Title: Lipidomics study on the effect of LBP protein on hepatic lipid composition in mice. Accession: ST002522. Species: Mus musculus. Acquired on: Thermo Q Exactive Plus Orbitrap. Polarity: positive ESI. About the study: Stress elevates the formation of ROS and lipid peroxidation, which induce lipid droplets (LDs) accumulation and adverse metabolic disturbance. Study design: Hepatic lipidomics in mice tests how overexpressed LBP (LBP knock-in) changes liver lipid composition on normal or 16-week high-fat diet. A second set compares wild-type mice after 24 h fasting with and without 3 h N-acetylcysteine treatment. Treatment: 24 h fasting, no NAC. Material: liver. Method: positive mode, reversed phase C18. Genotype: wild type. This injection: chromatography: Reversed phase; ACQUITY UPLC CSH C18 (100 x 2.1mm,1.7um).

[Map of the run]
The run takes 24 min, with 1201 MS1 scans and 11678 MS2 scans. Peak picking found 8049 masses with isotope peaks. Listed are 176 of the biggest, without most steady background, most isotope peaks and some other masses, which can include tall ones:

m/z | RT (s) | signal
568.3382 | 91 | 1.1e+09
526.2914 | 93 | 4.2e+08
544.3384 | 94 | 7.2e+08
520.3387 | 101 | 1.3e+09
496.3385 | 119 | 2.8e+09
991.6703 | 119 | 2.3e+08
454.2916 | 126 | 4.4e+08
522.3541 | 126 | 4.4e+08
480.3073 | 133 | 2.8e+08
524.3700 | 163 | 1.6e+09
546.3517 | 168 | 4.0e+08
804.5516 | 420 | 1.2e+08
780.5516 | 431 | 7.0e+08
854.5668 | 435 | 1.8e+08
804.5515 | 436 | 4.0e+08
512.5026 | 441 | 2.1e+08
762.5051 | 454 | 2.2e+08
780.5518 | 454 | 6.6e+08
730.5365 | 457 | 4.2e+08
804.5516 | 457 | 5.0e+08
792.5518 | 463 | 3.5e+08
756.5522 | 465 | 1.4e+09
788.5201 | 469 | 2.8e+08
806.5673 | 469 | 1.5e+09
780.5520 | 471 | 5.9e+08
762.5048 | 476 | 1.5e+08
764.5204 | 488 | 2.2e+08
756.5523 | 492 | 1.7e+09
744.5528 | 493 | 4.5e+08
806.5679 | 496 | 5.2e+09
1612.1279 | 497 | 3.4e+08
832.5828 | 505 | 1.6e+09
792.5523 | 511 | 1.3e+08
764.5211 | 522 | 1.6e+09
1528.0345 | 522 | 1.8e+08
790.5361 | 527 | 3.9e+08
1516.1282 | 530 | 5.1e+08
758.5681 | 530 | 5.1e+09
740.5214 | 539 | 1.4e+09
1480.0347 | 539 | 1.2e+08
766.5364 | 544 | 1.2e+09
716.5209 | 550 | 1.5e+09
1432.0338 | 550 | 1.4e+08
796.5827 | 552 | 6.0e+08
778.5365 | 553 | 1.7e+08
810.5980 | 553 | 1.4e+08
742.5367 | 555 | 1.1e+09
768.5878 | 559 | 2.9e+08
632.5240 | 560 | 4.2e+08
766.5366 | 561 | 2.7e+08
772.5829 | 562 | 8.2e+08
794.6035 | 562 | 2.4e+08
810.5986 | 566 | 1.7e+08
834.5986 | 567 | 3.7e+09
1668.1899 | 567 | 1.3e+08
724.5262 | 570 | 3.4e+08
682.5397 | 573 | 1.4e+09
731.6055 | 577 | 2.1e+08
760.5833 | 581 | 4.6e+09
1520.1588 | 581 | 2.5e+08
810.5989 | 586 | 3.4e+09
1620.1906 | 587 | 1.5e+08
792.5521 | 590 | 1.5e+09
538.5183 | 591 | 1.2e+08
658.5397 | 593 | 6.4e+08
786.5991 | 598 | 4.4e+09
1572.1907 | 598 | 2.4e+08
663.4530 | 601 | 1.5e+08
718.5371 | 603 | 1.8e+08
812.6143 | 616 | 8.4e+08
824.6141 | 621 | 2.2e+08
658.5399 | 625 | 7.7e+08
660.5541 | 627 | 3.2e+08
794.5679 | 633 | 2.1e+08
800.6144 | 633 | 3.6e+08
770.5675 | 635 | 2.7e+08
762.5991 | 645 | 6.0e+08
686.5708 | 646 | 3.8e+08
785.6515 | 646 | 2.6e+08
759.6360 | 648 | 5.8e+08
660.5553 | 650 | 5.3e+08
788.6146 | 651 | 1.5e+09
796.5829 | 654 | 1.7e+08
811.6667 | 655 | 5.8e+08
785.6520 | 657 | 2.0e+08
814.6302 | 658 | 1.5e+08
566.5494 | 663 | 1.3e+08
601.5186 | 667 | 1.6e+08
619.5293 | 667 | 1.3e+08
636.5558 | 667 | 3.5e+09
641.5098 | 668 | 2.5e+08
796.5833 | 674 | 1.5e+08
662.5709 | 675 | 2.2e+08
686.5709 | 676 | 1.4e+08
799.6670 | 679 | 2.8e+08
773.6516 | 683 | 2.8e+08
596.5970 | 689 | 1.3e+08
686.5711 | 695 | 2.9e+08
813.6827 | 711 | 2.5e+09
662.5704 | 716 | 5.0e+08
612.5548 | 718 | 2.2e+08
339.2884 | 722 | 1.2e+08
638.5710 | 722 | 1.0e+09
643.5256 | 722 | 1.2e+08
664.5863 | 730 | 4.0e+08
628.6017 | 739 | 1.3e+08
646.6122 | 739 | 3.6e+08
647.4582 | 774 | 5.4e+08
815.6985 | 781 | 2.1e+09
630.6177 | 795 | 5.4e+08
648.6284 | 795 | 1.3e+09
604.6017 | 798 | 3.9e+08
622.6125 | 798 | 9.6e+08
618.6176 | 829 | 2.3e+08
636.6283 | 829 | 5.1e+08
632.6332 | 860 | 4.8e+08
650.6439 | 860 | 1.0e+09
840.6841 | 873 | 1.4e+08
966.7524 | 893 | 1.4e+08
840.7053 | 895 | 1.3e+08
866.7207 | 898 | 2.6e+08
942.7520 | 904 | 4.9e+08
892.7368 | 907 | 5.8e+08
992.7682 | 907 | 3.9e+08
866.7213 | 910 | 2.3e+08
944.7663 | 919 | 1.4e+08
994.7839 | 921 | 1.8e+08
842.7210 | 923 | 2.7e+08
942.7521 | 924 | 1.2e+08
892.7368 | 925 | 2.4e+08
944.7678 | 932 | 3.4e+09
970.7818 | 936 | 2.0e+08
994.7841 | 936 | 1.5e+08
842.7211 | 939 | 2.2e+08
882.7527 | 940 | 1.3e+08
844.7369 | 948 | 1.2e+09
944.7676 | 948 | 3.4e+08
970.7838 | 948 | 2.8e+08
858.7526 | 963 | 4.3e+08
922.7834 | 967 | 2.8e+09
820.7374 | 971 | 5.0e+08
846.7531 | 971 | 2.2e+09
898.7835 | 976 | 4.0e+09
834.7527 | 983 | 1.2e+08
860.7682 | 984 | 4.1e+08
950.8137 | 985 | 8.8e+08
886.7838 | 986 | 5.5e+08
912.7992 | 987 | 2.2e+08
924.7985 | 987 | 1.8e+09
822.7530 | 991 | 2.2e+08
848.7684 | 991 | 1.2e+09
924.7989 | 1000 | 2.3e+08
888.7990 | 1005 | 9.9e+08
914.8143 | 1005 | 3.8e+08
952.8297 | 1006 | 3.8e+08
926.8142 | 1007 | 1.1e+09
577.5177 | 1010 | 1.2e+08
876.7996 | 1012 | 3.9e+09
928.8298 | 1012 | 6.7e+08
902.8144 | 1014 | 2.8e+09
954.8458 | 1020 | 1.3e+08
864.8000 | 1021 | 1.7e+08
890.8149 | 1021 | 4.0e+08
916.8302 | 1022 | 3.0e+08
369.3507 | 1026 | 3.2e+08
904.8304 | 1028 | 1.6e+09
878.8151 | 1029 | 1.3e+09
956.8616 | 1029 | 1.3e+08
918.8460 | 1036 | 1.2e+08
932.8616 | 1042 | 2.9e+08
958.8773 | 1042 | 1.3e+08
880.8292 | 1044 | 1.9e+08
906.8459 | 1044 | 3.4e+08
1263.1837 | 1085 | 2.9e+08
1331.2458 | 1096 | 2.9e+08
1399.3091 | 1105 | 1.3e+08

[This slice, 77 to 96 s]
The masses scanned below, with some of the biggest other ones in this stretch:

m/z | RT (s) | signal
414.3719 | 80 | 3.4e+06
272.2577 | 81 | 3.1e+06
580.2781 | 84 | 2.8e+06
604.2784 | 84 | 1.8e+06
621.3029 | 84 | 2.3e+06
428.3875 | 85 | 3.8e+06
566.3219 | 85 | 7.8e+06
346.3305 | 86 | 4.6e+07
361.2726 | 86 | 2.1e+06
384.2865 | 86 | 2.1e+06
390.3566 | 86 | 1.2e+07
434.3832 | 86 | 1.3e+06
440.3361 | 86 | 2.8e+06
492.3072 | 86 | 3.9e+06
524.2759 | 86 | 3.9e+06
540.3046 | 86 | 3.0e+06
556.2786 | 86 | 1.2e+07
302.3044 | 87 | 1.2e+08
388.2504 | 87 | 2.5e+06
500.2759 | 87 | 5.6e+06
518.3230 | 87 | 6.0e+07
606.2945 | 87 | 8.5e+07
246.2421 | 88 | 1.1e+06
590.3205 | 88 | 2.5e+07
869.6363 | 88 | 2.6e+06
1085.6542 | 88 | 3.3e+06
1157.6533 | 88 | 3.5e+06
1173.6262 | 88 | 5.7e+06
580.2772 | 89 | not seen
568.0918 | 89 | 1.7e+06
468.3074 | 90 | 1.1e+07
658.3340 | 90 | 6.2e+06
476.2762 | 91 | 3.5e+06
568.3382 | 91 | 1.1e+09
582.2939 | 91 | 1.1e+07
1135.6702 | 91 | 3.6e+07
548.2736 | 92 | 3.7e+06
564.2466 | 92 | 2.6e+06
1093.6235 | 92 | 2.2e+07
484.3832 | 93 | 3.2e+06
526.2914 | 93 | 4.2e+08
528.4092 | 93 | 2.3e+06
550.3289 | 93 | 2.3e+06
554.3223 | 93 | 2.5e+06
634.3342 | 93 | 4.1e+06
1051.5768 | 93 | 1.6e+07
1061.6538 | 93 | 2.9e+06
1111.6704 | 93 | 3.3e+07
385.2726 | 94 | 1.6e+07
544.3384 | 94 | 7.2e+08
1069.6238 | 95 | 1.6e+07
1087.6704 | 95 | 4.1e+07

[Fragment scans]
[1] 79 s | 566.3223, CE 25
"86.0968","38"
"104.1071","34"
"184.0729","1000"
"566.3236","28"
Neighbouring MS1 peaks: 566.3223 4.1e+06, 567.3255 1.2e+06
Tentatively the lipid PC 22:5 (C30H50NO8P, [M+H-H2O]+).
Annotated peaks:
  566.3236: C30H49NO7P+ precursor
  184.0729: C5H15NO4P+

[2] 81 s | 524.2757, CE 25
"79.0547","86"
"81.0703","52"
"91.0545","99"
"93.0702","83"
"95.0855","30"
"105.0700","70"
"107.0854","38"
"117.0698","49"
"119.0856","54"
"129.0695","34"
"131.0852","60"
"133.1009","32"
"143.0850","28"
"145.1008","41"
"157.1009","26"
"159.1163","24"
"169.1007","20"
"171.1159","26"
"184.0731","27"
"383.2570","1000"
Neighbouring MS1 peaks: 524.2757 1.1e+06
Formula C27H42NO7P ([M+H]+), rings plus double bonds: 8. No structure assigned.
Annotated peaks:
  145.1008: C11H13+
  131.0852: C10H11+
  119.0856: C9H11+
  117.0698: C9H9+
  105.0700: C8H9+
  93.0702: C7H9+
  91.0545: C7H7+
  81.0703: C6H9+
  79.0547: C6H7+

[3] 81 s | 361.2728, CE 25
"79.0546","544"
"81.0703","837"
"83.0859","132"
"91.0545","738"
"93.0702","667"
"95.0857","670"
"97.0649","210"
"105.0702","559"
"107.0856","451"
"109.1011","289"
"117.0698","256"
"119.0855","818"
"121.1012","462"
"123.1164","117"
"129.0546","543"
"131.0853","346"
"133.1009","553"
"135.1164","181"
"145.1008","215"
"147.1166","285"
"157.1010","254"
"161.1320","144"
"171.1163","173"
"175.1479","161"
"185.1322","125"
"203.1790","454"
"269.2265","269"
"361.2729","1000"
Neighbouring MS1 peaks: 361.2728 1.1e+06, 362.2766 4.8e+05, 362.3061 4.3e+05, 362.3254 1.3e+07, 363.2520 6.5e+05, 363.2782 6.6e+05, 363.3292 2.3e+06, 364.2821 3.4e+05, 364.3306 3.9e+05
Ion formula C23H37O3+; adduct and structure open.
Annotated peaks:
  361.2729: C23H37O3+ precursor
  269.2265: C20H29+ (loss of C3H8O3)
  203.1790: C15H23+
  185.1322: C14H17+
  175.1479: C13H19+
  171.1163: C13H15+
  161.1320: C12H17+
  157.1010: C12H13+
  147.1166: C11H15+
  145.1008: C11H13+
  135.1164: C10H15+
  133.1009: C10H13+
  131.0853: C10H11+
  129.0546: C6H9O3+
  123.1164: C9H15+
  121.1012: C9H13+
  119.0855: C9H11+
  117.0698: C9H9+
  109.1011: C8H13+
  107.0856: C8H11+
  105.0702: C8H9+
  97.0649: C6H9O+
  95.0857: C7H11+
  93.0702: C7H9+
  91.0545: C7H7+
  83.0859: C6H11+
  81.0703: C6H9+
  79.0546: C6H7+

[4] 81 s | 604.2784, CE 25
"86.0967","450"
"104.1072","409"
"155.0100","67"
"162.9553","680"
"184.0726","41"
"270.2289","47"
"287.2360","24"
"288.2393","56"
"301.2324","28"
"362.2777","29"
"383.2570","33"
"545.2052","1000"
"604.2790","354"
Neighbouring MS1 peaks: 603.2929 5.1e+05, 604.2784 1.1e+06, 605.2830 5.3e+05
Precursor loses C3H9N to 545.2052. Fragments with one fitting formula: 104.1072 C5H14NO+, 86.0967 C5H12N+. Commonly read as 104.1072 (choline), though other structures fit. No confident formula. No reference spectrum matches.

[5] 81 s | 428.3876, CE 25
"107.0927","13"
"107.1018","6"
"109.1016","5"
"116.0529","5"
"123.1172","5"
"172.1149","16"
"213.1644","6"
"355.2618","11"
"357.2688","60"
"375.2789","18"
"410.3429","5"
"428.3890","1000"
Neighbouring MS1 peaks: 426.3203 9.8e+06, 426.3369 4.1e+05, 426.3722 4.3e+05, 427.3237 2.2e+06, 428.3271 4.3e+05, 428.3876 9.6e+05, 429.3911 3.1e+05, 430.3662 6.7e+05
Fragments with one fitting formula: 123.1172 C9H15+, 109.1016 C8H13+. No confident formula. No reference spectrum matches.

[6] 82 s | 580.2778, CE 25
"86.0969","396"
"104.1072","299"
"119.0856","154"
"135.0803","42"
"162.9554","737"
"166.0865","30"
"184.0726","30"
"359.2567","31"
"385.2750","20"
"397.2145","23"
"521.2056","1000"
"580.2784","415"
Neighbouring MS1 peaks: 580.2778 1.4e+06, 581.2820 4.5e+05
Tentatively the lipid LPC 20:5 (C28H48NO7P, [M+K]+).
Annotated peaks:
  580.2784: C28H48KNO7P+ precursor
  521.2056: C25H39KO7P+ (loss of C3H9N)
  162.9554: C2H5KO4P+
  135.0803: C9H11O+
  119.0856: C9H11+
  104.1072: C5H14NO+
  86.0969: C5H12N+

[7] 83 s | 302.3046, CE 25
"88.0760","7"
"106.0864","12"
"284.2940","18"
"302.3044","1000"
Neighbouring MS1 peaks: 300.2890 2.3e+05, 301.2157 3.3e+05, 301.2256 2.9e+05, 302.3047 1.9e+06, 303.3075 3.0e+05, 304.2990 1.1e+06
Ion formula C18H40NO2+; adduct and structure open.
Annotated peaks:
  302.3044: C18H40NO2+ precursor
  284.2940: C18H38NO+ (loss of H2O)

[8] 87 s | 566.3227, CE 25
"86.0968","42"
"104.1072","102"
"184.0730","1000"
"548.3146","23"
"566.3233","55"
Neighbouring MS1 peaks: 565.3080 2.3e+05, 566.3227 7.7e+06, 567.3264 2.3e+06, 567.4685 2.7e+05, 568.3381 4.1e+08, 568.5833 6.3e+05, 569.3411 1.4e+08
Tentative composition C28H50NNaO7P+. This ion alone may not settle the call.
Annotated peaks:
  566.3233: C28H50NNaO7P+ precursor
  104.1072: C5H14NO+
  86.0968: C5H12N+

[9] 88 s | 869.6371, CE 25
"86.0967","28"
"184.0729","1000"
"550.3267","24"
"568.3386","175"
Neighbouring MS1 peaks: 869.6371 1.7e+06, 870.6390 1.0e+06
Tentatively the lipid PC 40:5;O (C48H86NO9P, [M+NH4]+).
Annotated peaks:
  568.3386: C30H51NO7P+
  184.0729: C5H15NO4P+

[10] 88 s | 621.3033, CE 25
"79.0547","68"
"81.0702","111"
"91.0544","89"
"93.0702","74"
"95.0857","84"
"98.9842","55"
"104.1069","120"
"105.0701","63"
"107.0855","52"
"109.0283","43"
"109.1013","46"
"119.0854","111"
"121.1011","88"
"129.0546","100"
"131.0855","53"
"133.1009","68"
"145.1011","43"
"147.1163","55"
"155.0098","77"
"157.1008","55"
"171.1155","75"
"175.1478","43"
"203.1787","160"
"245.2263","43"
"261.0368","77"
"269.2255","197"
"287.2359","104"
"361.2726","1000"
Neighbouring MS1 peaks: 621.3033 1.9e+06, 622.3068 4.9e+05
Ion formula C29H50O12P+; adduct and structure open.

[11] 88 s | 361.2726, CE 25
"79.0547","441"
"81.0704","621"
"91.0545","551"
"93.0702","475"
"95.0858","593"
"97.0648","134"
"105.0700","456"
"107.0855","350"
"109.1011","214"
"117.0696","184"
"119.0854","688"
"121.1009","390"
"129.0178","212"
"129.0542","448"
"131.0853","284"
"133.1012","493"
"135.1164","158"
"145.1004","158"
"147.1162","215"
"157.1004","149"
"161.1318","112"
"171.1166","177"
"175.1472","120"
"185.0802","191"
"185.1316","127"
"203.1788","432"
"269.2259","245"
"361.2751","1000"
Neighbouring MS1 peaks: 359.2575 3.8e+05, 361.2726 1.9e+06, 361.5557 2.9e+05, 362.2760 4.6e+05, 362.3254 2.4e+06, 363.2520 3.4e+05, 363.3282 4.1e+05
Ion formula C23H37O3+; adduct and structure open.
Annotated peaks:
  361.2751: C23H37O3+ precursor
  269.2259: C20H29+ (loss of C3H8O3)
  203.1788: C15H23+
  171.1166: C13H15+
  147.1162: C11H15+
  135.1164: C10H15+
  133.1012: C10H13+
  131.0853: C10H11+
  129.0542: C6H9O3+
  121.1009: C9H13+
  119.0854: C9H11+
  117.0696: C9H9+
  109.1011: C8H13+
  107.0855: C8H11+
  105.0700: C8H9+
  97.0648: C6H9O+
  95.0858: C7H11+
  93.0702: C7H9+
  91.0545: C7H7+
  81.0704: C6H9+
  79.0547: C6H7+

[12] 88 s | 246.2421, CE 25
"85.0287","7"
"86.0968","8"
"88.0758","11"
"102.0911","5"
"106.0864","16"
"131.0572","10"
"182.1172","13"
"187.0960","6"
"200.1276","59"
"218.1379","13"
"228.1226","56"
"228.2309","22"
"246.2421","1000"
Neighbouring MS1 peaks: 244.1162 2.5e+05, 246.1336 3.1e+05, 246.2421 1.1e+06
Tentative composition C14H32NO2+.

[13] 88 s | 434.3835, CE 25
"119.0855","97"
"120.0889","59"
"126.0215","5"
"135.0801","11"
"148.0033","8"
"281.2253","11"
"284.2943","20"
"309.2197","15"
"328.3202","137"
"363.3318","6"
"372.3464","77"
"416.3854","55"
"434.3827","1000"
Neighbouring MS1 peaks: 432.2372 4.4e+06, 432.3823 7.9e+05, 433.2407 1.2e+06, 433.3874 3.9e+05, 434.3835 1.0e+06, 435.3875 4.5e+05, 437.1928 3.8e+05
Tentative composition C24H52NO5+.
Chance of each structure for C24H51NO5 [M+H]+:
  CCCCCCCCCCCCCCN(CCOCCO)CCOCCOCCO (in silico) (0.21)
  none of these (0.79)
Annotated peaks:
  434.3827: C24H52NO5+ precursor
  372.3464: C22H46NO3+ (loss of C2H6O2)
  328.3202: C20H42NO2+
  284.2943: C18H38NO+
  135.0801: C9H11O+
  119.0855: C9H11+

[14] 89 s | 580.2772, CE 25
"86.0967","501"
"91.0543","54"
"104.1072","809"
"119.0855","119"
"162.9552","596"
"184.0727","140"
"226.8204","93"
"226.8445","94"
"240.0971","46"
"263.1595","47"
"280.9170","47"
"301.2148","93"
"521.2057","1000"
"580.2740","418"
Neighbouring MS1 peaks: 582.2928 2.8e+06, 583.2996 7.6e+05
Tentatively the lipid LPC 20:5 (C28H48NO7P, [M+K]+).
Annotated peaks:
  521.2057: C25H39KO7P+ (loss of C3H9N)
  184.0727: C5H15NO4P+
  162.9552: C2H5KO4P+
  119.0855: C9H11+
  104.1072: C5H14NO+
  91.0543: C7H7+
  86.0967: C5H12N+

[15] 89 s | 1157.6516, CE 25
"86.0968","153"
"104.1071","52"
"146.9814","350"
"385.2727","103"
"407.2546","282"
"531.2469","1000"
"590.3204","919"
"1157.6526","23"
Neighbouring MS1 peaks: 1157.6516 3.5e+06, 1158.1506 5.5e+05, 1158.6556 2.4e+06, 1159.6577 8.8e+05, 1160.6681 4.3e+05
Ion formula C60H100N2NaO14P2+; adduct and structure open. Some main peaks are unassigned, so the spectrum may be mixed.

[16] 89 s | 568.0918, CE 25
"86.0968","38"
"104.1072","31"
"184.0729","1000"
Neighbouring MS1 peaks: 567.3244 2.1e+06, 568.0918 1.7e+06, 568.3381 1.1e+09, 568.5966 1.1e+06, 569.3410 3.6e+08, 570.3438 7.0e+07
Candidate ion formulas, none certain: C15H28N3O16P2+ 0.21. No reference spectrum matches. The spectrum may be mixed.

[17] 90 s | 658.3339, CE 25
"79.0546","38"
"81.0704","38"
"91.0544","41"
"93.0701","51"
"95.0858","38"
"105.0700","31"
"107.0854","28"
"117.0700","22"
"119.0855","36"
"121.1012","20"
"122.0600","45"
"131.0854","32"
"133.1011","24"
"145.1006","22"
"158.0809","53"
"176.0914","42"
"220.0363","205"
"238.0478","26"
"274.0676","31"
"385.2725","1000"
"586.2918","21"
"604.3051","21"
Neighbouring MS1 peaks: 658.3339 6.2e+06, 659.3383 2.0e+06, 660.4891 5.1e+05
Candidate ion formulas, none certain: C32H53NO11P+ 0.51. Under C32H53NO11P+: assigned ions: 385.2725 C18H42O6P+, 220.0363 C7H11NO5P+, 176.0914 C7H14NO4+, 158.0809 C7H12NO3+, 93.0701 C7H9+, 91.0544 C7H7+. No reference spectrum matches.

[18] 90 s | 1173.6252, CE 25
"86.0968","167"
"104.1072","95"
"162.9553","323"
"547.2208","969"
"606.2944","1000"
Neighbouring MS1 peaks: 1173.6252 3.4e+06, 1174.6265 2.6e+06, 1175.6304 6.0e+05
Tentative composition C60H100KN2O14P2+. This ion alone may not settle the call. Some main peaks are unassigned, so the spectrum may be mixed.

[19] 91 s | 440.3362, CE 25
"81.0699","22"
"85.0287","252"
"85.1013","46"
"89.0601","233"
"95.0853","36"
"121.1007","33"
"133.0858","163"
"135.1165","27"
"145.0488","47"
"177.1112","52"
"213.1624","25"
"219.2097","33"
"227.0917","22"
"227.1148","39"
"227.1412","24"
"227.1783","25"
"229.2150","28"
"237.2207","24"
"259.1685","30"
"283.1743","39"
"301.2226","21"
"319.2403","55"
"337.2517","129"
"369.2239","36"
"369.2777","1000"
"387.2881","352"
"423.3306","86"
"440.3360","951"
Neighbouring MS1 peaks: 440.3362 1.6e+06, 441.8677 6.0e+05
Tentatively Cholic Acid, Methyl Ester, COC(=O)CCC(C)C1CCC2C3C(O)CC4CC(O)CCC4(C)C3CC(O)C12C or a related isomer (C25H42O5, [M+NH4]+).
Chance of each structure for C25H42O5 [M+NH4]+:
  Cholic Acid, Methyl Ester, COC(=O)CCC(C)C1CCC2C3C(O)CC4CC(O)CCC4(C)C3CC(O)C12C (0.09)
  CC(CC(C)C1CCC2C3C(O)CC4CC(O)CCC4(C)C3CC(O)C12C)C(=O)O (0.05)
  7-Methyl-cholic acid, CC(CCC(=O)O)C1CCC2C3C(CC(O)C12C)C1(C)CCC(O)CC1CC3(C)O (0.05)
  COC(=O)CCC(C)C1CC(O)C2C3C(O)CC4CC(O)CCC4(C)C3CCC12C (0.04)
  none of these (0.77)
Annotated peaks:
  440.3360: C25H46NO5+ precursor
  369.2777: C25H37O2+
  337.2517: C24H33O+
  145.0488: C6H9O4+
  85.1013: C6H13+
  85.0287: C4H5O2+

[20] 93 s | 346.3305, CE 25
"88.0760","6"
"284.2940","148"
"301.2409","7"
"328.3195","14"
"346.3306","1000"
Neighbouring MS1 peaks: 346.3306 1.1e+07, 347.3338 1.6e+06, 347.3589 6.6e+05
Tentatively 2-[2-(2-hydroxyethoxy)ethyl-tetradecylamino]ethanol, CCCCCCCCCCCCCCN(CCO)CCOCCO or a related isomer (C20H43NO3, [M+H]+).
Annotated peaks:
  346.3306: C20H44NO3+ precursor
  284.2940: C18H38NO+ (loss of C2H6O2)

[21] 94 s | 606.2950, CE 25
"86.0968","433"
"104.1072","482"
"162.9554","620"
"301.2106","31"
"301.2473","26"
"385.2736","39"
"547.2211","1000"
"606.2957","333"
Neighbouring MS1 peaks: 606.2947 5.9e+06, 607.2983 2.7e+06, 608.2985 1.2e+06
Probably LPC 22:6, C30H50NO7P, as [M+K]+. This ion alone may not settle the call.
Annotated peaks:
  606.2957: C30H50KNO7P+ precursor
  547.2211: C27H41KO7P+ (loss of C3H9N)
  162.9554: C2H5KO4P+
  104.1072: C5H14NO+
  86.0968: C5H12N+

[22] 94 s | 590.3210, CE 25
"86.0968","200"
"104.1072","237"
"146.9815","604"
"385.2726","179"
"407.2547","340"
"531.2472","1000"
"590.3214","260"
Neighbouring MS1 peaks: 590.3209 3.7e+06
Appears at about the same time as scan 21, and the two masses fit one molecule, C30H50NO7P, as [M+K]+ there and [M+Na]+ here. Tentatively the lipid LPC 22:6 (C30H50NO7P, [M+Na]+).
Annotated peaks:
  590.3214: C30H50NNaO7P+ precursor
  531.2472: C27H41NaO7P+ (loss of C3H9N)
  146.9815: C2H5NaO4P+
  104.1072: C5H14NO+
  86.0968: C5H12N+

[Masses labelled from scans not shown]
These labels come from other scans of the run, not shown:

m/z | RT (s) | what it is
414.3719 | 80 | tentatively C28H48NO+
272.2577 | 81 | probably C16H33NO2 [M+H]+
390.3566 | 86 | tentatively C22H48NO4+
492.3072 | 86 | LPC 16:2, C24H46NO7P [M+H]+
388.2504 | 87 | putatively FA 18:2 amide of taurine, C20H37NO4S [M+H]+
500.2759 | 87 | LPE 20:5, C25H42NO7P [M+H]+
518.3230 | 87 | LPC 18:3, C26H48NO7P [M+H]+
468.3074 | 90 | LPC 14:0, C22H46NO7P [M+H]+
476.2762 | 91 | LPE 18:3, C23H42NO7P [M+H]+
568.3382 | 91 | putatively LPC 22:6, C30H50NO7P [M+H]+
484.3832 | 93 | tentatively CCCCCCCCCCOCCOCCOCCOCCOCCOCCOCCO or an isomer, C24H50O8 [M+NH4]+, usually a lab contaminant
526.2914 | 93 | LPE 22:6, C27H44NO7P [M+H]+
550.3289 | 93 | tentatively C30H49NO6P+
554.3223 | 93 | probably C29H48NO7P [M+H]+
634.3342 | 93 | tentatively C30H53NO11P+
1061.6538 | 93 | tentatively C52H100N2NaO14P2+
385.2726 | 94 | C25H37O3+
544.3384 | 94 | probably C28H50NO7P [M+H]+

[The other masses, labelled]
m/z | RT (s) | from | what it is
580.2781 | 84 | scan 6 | tentatively LPC 20:5, C28H48NO7P [M+K]+
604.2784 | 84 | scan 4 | unknown
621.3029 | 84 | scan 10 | probably C29H50O12P+
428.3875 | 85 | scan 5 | unknown
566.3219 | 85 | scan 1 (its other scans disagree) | tentatively PC 22:5, C30H50NO8P [M+H-H2O]+
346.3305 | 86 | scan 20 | tentatively 2-[2-(2-hydroxyethoxy)ethyl-tetradecylamino]ethanol or an isomer, C20H43NO3 [M+H]+, usually a lab contaminant
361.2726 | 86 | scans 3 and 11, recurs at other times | C23H37O3+ (perhaps background, or a peak's tail)
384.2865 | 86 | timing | probably [M+K]+ of the molecule that gives 346.3305 (C20H43NO3), usually a lab contaminant
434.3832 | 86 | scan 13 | tentatively C24H52NO5+
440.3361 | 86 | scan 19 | tentatively Cholic Acid, Methyl Ester or an isomer, C25H42O5 [M+NH4]+
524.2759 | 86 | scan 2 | probably C27H42NO7P [M+H]+
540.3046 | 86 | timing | probably [M+Na]+ of the molecule that gives 518.3230 (LPC 18:3)
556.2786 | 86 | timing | probably [M+K]+ of the molecule that gives 518.3230 (LPC 18:3)
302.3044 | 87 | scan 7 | C18H40NO2+
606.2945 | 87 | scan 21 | likely LPC 22:6, C30H50NO7P [M+K]+
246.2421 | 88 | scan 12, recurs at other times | tentatively C14H32NO2+ (perhaps background, or a peak's tail)
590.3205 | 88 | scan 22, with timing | probably [M+Na]+ of the molecule that gives 606.2945 (likely LPC 22:6)
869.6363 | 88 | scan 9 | tentatively PC 40:5;O, C48H86NO9P [M+NH4]+
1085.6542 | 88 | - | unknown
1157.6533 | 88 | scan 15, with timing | probably [2M+Na]+ of the molecule that gives 606.2945 (likely LPC 22:6)
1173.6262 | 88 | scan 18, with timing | probably [2M+K]+ of the molecule that gives 606.2945 (likely LPC 22:6)
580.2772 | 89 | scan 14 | tentatively LPC 20:5, C28H48NO7P [M+K]+ (not in the survey scan, so doubtful)
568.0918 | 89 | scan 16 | unknown
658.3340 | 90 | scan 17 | unknown
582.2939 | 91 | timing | probably [M+K]+ of the molecule that gives 544.3384 (C28H50NO7P)
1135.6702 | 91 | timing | probably [2M+H]+ of the molecule that gives 568.3382 (putatively LPC 22:6)
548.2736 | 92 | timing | probably [M+Na]+ of the molecule that gives 526.2914 (LPE 22:6)
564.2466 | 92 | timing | probably [M+K]+ of the molecule that gives 526.2914 (LPE 22:6)
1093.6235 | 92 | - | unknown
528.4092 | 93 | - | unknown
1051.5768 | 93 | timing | probably [2M+H]+ of the molecule that gives 526.2914 (LPE 22:6)
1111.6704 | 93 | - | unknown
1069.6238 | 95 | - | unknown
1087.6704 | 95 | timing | probably [2M+H]+ of the molecule that gives 544.3384 (C28H50NO7P)

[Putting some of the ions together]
- At 86 s, 2 masses probably come from one molecule, tentatively 2-[2-(2-hydroxyethoxy)ethyl-tetradecylamino]ethanol or an isomer (C20H43NO3), usually a lab contaminant: 346.3305 [M+H]+ and 384.2865 [M+K]+.
- At 87 s, 4 masses probably come from one molecule, likely LPC 22:6 (C30H50NO7P): 606.2945 [M+K]+, 590.3205 [M+Na]+, 1157.6533 [2M+Na]+ and 1173.6262 [2M+K]+.
- At 87 s, 3 masses probably come from one molecule, LPC 18:3 (C26H48NO7P): 518.3230 [M+H]+, 540.3046 [M+Na]+ and 556.2786 [M+K]+.
- At 91 s, 2 masses probably come from one molecule, putatively LPC 22:6 (C30H50NO7P): 568.3382 [M+H]+ and 1135.6702 [2M+H]+.
- At 93 s, 4 masses probably come from one molecule, LPE 22:6 (C27H44NO7P): 526.2914 [M+H]+, 548.2736 [M+Na]+, 564.2466 [M+K]+ and 1051.5768 [2M+H]+.
- At 94 s, 3 masses probably come from one molecule, C28H50NO7P: 544.3384 [M+H]+, 582.2939 [M+K]+ and 1087.6704 [2M+H]+.